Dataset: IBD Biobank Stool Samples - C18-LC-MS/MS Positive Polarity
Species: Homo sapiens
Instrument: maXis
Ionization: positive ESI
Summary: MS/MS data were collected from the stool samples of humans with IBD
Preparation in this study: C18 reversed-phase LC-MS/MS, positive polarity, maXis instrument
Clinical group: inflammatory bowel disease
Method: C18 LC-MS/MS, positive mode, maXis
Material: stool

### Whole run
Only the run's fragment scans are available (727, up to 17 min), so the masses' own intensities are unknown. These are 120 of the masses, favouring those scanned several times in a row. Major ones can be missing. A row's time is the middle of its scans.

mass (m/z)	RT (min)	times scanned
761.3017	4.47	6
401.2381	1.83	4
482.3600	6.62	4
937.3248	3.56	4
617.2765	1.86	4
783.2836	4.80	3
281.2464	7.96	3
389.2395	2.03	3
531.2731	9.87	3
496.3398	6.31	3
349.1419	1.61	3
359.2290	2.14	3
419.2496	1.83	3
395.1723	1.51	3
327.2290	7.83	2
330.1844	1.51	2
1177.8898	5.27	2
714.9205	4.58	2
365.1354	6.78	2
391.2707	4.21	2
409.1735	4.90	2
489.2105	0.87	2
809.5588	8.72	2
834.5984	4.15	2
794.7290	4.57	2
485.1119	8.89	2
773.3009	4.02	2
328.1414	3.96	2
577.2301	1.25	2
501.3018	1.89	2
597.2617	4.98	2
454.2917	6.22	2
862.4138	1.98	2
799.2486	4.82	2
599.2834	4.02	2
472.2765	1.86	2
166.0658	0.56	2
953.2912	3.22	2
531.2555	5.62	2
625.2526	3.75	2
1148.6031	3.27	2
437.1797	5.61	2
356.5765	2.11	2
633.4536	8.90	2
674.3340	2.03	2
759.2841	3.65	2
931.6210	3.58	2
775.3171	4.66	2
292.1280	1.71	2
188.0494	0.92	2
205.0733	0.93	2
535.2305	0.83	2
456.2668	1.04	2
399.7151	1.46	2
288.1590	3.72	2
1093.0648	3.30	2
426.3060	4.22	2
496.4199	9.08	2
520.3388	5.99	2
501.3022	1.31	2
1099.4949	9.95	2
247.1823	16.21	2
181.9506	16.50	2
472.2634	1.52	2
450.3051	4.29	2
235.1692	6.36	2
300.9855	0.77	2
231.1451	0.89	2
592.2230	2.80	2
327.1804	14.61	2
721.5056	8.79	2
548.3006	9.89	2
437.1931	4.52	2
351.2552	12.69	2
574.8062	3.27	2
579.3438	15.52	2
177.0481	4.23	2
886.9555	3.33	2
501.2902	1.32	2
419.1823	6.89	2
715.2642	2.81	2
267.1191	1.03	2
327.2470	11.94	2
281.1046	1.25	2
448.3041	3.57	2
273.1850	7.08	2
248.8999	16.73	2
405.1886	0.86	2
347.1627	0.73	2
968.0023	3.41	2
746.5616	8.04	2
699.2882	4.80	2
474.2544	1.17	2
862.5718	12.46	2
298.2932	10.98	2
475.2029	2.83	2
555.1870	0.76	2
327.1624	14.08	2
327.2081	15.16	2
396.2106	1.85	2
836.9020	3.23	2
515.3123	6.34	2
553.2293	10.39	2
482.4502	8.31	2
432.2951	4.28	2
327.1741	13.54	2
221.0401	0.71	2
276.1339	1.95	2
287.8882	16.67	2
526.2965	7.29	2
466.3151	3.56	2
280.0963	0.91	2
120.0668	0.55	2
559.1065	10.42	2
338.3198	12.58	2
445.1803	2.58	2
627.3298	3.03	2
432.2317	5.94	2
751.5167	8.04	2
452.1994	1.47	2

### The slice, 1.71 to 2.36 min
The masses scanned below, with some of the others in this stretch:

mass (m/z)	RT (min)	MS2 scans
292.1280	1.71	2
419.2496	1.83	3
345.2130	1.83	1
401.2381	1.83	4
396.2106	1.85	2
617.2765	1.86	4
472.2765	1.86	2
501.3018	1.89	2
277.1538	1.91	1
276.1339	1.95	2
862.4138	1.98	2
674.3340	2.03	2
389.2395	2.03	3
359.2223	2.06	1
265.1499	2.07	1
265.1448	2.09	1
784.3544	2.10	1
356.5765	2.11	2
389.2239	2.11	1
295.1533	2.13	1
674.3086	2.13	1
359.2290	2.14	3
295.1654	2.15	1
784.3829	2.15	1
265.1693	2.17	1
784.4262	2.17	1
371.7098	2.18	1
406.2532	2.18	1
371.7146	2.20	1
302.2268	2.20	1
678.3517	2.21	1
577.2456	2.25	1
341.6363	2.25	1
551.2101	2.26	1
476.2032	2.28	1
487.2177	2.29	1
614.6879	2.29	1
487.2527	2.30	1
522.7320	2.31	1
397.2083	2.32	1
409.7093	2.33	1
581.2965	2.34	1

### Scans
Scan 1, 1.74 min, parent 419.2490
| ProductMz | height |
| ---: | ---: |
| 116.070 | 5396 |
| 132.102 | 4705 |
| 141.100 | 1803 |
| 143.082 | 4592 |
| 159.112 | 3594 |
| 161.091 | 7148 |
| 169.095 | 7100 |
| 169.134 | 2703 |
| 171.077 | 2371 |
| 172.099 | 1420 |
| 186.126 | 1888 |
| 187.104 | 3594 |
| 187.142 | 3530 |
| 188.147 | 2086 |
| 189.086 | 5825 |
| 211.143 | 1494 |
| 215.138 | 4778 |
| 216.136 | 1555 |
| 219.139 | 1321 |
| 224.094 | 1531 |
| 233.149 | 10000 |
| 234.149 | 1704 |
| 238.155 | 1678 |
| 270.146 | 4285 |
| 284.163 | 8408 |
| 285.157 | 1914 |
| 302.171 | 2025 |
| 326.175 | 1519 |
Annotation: Likely formula C18H34N4O7 ([M+H]+, ion C18H35N4O7+).
Candidates for C18H34N4O7 [M+H]+, with the chance of each: CC(C)CC(NC(=O)C(NC(=O)C(CO)NC(=O)C(N)C(C)C)C(C)O)C(=O)O (in silico): 0.07; CCC(C)C(NC(=O)C(NC(=O)C(CO)NC(=O)C(N)C(C)C)C(C)O)C(=O)O (in silico): 0.06; something else: 0.87

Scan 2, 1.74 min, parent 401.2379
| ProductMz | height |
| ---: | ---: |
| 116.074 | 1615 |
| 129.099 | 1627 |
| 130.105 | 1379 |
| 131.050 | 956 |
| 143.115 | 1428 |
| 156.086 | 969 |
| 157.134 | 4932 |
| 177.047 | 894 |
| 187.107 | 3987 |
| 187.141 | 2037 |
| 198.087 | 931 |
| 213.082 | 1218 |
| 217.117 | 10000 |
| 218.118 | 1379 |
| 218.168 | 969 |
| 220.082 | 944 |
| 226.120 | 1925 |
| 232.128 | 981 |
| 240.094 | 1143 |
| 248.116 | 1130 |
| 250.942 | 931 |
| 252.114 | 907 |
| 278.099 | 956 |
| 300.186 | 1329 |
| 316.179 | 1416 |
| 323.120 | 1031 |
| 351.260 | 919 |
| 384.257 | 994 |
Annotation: Ion formula probably C18H33N4O6+. A better scan would help confirm this.

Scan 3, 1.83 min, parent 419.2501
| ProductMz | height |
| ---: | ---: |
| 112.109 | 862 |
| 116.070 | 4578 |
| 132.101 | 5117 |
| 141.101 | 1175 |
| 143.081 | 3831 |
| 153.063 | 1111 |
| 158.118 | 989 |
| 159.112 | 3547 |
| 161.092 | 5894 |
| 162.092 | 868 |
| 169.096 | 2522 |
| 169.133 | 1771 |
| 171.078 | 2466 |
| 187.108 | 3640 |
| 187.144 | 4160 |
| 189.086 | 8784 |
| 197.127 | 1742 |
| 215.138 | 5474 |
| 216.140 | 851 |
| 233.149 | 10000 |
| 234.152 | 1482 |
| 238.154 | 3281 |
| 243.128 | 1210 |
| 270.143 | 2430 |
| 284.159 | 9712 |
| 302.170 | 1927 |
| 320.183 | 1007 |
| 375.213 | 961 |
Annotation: Peaks explained: 284.159 C13H22N3O4+, 233.149 C10H21N2O4+, 189.086 C7H13N2O4+, 161.092 C6H13N2O3+. Likely formula C18H34N4O7 ([M+H]+, ion C18H35N4O7+).
Candidates for C18H34N4O7 [M+H]+, with the chance of each: CC(C)CC(NC(=O)C(NC(=O)C(CO)NC(=O)C(N)C(C)C)C(C)O)C(=O)O (in silico): 0.07; CCC(C)C(NC(=O)C(NC(=O)C(CO)NC(=O)C(N)C(C)C)C(C)O)C(=O)O (in silico): 0.06; something else: 0.87

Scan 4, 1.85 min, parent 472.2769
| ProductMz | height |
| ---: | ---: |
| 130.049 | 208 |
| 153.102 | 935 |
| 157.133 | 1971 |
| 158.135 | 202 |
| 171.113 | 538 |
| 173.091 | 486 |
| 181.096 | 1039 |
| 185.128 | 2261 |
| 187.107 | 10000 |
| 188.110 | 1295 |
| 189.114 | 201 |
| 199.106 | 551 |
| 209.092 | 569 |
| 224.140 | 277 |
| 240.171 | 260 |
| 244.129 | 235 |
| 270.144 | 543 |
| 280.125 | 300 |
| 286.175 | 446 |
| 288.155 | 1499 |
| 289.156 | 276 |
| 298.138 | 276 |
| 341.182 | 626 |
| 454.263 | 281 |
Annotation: Fragments: 288.155 C12H22N3O5+, 187.107 C8H15N2O3+, 185.128 C9H17N2O2+, 181.096 C9H13N2O2+, 157.133 C8H17N2O+, 153.102 C8H13N2O+. Likely formula C21H37N5O7 ([M+H]+, ion C21H38N5O7+).
Candidates for C21H37N5O7 [M+H]+, with the chance of each: CC(C)CC(N)C(=O)NC(C)C(=O)NC(C(=O)N1CCCC1C(=O)NC(C)C(=O)O)C(C)O (in silico): 0.08; CCC(C)C(N)C(=O)NC(C)C(=O)NC(C(=O)N1CCCC1C(=O)NC(C)C(=O)O)C(C)O (in silico): 0.03; something else: 0.89

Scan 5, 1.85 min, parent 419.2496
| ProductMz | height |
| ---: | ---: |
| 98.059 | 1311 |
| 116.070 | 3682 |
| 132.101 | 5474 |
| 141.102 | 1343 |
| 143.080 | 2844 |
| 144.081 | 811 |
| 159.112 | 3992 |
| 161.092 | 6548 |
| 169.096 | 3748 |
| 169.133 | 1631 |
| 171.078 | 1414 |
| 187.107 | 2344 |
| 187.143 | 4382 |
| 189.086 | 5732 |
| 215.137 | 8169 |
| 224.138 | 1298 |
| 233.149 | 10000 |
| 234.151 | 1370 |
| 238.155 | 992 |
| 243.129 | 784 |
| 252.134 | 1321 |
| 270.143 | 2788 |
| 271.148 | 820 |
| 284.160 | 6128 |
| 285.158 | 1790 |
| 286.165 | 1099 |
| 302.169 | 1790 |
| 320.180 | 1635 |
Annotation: Likely formula C18H34N4O7 ([M+H]+, ion C18H35N4O7+).
Candidates for C18H34N4O7 [M+H]+, with the chance of each: CC(C)CC(NC(=O)C(NC(=O)C(CO)NC(=O)C(N)C(C)C)C(C)O)C(=O)O (in silico): 0.07; CCC(C)C(NC(=O)C(NC(=O)C(CO)NC(=O)C(N)C(C)C)C(C)O)C(=O)O (in silico): 0.06; something else: 0.87

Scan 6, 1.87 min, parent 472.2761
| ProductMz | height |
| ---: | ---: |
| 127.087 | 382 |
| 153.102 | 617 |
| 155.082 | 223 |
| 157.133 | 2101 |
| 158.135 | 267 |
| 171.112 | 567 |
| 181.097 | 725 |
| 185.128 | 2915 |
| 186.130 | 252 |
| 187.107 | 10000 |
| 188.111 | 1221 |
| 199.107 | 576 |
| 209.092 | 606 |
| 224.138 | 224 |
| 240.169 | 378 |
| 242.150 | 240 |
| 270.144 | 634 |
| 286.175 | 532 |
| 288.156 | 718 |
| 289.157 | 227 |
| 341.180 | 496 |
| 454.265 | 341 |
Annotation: Fragments: 270.144 C12H20N3O4+, 187.107 C8H15N2O3+, 185.128 C9H17N2O2+, 181.097 C9H13N2O2+, 157.133 C8H17N2O+, 153.102 C8H13N2O+. Likely formula C21H37N5O7 ([M+H]+, ion C21H38N5O7+).
Candidates for C21H37N5O7 [M+H]+, with the chance of each: CC(C)CC(N)C(=O)NC(C)C(=O)NC(C(=O)N1CCCC1C(=O)NC(C)C(=O)O)C(C)O (in silico): 0.08; CCC(C)C(N)C(=O)NC(C)C(=O)NC(C(=O)N1CCCC1C(=O)NC(C)C(=O)O)C(C)O (in silico): 0.03; something else: 0.89

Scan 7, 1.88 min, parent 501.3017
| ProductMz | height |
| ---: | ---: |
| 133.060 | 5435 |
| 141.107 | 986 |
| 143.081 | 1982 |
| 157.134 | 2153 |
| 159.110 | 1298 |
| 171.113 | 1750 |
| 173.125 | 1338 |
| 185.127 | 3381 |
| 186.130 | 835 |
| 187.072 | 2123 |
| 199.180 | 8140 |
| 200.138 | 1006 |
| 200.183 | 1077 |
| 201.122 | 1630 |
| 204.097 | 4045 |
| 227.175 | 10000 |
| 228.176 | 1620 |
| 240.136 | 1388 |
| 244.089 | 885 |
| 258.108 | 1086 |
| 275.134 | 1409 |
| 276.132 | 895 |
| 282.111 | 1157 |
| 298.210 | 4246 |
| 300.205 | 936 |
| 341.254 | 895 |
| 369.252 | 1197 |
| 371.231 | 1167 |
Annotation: By mass alone: 157.134 C8H17N2O+, 143.081 C6H11N2O2+. Formula: undetermined. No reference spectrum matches.

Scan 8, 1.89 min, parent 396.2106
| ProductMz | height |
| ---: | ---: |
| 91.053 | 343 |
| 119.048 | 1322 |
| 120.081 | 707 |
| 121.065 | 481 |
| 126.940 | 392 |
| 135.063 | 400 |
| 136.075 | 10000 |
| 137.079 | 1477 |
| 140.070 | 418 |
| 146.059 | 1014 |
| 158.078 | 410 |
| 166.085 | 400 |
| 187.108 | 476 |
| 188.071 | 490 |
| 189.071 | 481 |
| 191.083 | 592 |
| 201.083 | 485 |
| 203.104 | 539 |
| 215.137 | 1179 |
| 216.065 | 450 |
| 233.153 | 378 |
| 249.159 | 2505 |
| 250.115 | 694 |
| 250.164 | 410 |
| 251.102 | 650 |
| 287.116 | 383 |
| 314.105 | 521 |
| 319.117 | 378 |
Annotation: Ion formula probably C19H30N3O6+.
Candidates for C19H29N3O6 [M+H]+, with the chance of each: Tyr-Leu-Thr, CC(C)CC(NC(=O)C(N)Cc1ccc(O)cc1)C(=O)NC(C(=O)O)C(C)O: 0.21; Tyr-Thr-Ile, CCC(C)C(NC(=O)C(NC(=O)C(N)Cc1ccc(O)cc1)C(C)O)C(=O)O: 0.06; Tyr-Ile-Thr, CCC(C)C(NC(=O)C(N)Cc1ccc(O)cc1)C(=O)NC(C(=O)O)C(C)O: 0.06; something else: 0.67

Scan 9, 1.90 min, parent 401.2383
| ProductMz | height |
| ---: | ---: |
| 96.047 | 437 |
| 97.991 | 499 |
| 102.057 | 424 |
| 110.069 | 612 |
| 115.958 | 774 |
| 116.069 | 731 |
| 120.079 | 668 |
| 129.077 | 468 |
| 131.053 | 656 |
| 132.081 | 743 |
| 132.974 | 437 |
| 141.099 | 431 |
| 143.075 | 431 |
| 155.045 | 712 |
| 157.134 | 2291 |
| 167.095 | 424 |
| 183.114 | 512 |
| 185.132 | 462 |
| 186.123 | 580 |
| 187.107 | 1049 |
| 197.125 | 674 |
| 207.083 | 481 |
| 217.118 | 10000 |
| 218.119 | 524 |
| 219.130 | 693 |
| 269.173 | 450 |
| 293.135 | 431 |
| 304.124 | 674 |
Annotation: Ion formula C18H33N4O6+; adduct and structure open. Another ion of the same compound would help confirm this.

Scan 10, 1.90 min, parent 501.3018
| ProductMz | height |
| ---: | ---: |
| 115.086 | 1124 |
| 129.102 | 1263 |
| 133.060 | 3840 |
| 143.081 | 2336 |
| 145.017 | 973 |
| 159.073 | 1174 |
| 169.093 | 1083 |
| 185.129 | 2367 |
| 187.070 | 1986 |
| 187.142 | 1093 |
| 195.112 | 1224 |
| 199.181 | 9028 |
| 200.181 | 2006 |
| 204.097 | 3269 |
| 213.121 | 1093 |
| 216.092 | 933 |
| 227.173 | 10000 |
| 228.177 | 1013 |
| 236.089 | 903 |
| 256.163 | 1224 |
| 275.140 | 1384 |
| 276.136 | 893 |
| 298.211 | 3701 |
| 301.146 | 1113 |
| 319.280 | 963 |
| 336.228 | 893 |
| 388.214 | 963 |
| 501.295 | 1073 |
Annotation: By mass alone: 143.081 C6H11N2O2+, 115.086 C5H11N2O+. Formula: undetermined. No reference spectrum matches.

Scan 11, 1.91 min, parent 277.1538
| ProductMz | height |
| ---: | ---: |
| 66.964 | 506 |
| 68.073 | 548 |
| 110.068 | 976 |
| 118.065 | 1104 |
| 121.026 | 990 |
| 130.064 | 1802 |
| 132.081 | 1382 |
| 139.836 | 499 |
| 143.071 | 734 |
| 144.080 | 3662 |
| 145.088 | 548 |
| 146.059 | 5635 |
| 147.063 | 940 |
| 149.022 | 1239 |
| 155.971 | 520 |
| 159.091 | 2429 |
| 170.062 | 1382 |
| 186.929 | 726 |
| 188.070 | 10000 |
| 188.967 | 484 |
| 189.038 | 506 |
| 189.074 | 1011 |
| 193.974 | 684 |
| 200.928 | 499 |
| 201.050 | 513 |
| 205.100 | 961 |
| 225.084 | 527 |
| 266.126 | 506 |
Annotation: Fragment formulas: 188.070 C11H10NO2+, 146.059 C9H8NO+, 144.080 C10H10N+. Likely formula C15H20N2O3 ([M+H]+, ion C15H21N2O3+).

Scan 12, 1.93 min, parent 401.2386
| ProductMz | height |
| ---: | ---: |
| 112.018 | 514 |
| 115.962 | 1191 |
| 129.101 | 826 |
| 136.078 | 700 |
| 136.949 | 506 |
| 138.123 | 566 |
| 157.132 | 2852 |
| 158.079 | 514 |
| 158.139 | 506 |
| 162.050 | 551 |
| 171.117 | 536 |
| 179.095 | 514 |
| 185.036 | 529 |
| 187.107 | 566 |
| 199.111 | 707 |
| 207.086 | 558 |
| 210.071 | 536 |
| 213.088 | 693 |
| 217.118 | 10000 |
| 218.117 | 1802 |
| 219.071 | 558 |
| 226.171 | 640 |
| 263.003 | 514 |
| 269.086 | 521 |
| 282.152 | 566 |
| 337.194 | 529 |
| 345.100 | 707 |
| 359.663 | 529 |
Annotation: Assigned product ions: 218.117 C13H16NO2+, 217.118 C9H17N2O4+, 157.132 C8H17N2O+. Ion formula probably C18H33N4O6+.

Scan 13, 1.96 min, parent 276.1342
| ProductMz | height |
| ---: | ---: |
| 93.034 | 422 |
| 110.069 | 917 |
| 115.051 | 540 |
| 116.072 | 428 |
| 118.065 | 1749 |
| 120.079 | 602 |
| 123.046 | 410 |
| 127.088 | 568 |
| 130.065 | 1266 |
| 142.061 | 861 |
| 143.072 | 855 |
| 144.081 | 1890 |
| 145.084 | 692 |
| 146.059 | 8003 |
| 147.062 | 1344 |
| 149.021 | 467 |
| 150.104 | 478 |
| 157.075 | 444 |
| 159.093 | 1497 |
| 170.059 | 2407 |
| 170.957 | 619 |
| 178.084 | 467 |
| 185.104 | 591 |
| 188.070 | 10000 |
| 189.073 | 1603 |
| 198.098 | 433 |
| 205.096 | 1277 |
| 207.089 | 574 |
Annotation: Peaks explained: 205.096 C11H13N2O2+, 188.070 C11H10NO2+, 170.059 C11H8NO+, 146.059 C9H8NO+, 144.081 C10H10N+, 118.065 C8H8N+. [M+H]+ of C14H17N3O3; a weak lead is Alanyl-tryptophan, CC(N)C(=O)NC(Cc1c[nH]c2ccccc12)C(=O)O or something close to it.

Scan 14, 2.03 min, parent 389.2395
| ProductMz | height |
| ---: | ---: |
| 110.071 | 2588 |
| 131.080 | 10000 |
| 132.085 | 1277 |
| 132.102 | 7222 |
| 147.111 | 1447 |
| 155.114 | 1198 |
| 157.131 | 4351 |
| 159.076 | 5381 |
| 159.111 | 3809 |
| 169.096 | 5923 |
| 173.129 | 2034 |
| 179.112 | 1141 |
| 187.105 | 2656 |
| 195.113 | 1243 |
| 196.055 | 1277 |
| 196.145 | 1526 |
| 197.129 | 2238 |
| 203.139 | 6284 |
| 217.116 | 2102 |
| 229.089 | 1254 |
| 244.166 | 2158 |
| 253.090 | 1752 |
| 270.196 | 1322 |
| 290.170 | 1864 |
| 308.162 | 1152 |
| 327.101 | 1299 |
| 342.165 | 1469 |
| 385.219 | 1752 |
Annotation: Likely formula C17H32N4O6 ([M+H]+, ion C17H33N4O6+). A better scan would help confirm this.

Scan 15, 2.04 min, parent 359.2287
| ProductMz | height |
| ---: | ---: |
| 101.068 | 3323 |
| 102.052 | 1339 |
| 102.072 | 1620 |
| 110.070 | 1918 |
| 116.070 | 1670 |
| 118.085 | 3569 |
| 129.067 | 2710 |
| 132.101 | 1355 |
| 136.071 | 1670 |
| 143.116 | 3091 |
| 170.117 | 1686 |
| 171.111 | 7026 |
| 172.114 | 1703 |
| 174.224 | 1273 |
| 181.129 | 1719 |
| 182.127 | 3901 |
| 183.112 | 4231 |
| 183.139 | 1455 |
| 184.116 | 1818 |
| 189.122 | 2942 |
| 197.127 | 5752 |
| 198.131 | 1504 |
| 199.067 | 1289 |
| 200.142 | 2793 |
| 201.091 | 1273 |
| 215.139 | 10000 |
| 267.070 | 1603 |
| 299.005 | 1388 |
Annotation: Ion formula probably C16H31N4O5+. This spectrum alone may not be enough to confirm it.

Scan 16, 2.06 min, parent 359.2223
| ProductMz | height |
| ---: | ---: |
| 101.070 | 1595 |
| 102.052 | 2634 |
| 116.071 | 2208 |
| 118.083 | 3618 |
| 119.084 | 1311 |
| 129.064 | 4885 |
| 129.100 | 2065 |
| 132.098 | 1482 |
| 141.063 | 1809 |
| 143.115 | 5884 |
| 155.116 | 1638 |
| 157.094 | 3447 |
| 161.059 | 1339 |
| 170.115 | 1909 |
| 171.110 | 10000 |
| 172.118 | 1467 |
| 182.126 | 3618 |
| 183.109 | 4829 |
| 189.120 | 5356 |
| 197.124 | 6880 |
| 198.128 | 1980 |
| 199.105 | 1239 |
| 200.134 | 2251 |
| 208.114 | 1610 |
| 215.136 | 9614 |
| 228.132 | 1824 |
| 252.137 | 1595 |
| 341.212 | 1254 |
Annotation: Losses from the precursor: H2O to 341.212. By mass alone: 116.071 C5H10NO2+, 101.070 C4H9N2O+. Formula: undetermined. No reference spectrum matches.

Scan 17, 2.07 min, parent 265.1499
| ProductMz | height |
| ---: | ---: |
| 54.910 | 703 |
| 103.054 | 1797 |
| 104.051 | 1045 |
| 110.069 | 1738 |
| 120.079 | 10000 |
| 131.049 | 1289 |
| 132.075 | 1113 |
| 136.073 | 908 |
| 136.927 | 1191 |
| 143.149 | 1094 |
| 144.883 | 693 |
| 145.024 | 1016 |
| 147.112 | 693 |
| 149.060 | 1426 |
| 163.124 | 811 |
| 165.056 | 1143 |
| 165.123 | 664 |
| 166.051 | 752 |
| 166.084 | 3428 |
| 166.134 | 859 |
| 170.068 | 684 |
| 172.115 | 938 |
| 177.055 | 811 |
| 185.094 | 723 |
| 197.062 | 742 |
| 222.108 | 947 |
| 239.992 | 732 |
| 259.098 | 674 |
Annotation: By mass alone: 147.112 C6H15N2O2+. Formula: undetermined. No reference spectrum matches.

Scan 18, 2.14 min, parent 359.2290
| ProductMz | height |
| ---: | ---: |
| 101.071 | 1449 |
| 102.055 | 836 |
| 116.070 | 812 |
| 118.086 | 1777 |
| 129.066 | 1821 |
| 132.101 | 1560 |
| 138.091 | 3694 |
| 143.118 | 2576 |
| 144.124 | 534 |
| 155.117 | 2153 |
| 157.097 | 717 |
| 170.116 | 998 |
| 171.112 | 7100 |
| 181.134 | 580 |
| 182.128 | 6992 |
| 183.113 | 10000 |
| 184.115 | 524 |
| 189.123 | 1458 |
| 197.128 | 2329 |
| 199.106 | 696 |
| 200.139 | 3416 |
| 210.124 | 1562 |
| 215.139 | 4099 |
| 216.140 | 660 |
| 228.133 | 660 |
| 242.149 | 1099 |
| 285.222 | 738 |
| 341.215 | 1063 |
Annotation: Ion formula probably C16H31N4O5+.
Candidates for C16H30N4O5 [M+H]+, with the chance of each: CC(C)CC(NC(=O)CNC(=O)C(CC(C)C)NC(=O)CN)C(=O)O: 0.20; something else: 0.80

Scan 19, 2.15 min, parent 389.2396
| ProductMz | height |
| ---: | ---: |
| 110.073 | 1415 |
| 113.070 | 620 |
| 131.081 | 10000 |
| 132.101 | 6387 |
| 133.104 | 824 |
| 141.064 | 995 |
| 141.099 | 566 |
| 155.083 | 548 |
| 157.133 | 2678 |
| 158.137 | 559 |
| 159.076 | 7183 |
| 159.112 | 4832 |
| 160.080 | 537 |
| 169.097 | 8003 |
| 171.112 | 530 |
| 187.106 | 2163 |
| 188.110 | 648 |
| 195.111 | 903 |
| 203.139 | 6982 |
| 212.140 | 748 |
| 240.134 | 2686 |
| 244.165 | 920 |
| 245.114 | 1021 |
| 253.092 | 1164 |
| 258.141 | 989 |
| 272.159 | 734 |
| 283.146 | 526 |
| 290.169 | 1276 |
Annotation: Assigned product ions: 169.097 C8H13N2O2+, 131.081 C5H11N2O2+. Likely formula C17H32N4O6 ([M+H]+, ion C17H33N4O6+).
Candidates for C17H32N4O6 [M+H]+, with the chance of each: CC(C)CC(NC(=O)C(C)NC(=O)C(CO)NC(=O)C(N)C(C)C)C(=O)O (in silico): 0.06; CCC(C)C(NC(=O)C(C)NC(=O)C(CO)NC(=O)C(N)C(C)C)C(=O)O (in silico): 0.04; something else: 0.90

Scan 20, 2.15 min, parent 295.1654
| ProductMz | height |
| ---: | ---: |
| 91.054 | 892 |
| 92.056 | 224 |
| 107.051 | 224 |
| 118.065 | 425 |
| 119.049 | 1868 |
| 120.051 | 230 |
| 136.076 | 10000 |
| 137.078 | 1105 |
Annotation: [M+H]+, C15H22N2O4, CC(C)CC(NC(=O)C(N)Cc1ccc(O)cc1)C(=O)O, H-Tyr-Leu-OH [level 2] Could also be H-Tyr-Ile-OH (CCC(C)C(NC(=O)C(N)Cc1ccc(O)cc1)C(=O)O).

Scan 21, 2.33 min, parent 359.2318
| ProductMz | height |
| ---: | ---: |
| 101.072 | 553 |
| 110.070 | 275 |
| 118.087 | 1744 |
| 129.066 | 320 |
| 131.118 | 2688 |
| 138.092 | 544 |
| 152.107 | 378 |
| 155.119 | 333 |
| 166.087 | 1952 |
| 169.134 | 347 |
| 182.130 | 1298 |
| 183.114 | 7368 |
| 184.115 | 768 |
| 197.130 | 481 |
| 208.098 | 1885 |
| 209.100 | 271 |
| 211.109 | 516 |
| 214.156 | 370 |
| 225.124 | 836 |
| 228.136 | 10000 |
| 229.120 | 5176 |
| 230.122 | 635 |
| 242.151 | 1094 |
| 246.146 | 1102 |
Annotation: Peaks explained: 225.124 C11H17N2O3+, 166.087 C9H12NO2+, 131.118 C6H15N2O+. Likely formula C16H30N4O5 ([M+H]+, ion C16H31N4O5+).
Candidates for C16H30N4O5 [M+H]+, with the chance of each: Ile-Gln-Val, CCC(C)C(N)C(=O)NC(CCC(N)=O)C(=O)NC(C(=O)O)C(C)C: 0.18; Leu-Gln-Val, CC(C)CC(N)C(=O)NC(CCC(N)=O)C(=O)NC(C(=O)O)C(C)C: 0.09; something else: 0.73

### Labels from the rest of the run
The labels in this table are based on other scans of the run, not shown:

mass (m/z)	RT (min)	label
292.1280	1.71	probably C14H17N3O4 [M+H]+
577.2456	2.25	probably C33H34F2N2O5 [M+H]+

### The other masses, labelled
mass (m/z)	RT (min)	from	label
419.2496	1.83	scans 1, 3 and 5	probably C18H34N4O7 [M+H]+
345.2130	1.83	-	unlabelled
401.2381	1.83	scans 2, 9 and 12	tentatively C18H33N4O6+
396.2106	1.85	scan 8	tentatively C19H30N3O6+
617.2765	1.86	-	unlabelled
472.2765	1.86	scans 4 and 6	probably C21H37N5O7 [M+H]+
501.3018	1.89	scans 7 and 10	unlabelled
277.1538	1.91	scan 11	probably C15H20N2O3 [M+H]+
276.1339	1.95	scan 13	tentatively Alanyl-tryptophan or an isomer, C14H17N3O3 [M+H]+
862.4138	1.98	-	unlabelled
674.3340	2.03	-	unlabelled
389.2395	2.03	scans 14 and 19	probably C17H32N4O6 [M+H]+
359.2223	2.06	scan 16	unlabelled
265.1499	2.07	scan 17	unlabelled
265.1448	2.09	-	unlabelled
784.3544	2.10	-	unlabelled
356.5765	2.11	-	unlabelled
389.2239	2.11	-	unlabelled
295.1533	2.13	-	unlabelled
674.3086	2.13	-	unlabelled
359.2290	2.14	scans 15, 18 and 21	probably C16H30N4O5 [M+H]+
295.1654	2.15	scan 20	putatively H-Tyr-Leu-OH or an isomer, C15H22N2O4 [M+H]+
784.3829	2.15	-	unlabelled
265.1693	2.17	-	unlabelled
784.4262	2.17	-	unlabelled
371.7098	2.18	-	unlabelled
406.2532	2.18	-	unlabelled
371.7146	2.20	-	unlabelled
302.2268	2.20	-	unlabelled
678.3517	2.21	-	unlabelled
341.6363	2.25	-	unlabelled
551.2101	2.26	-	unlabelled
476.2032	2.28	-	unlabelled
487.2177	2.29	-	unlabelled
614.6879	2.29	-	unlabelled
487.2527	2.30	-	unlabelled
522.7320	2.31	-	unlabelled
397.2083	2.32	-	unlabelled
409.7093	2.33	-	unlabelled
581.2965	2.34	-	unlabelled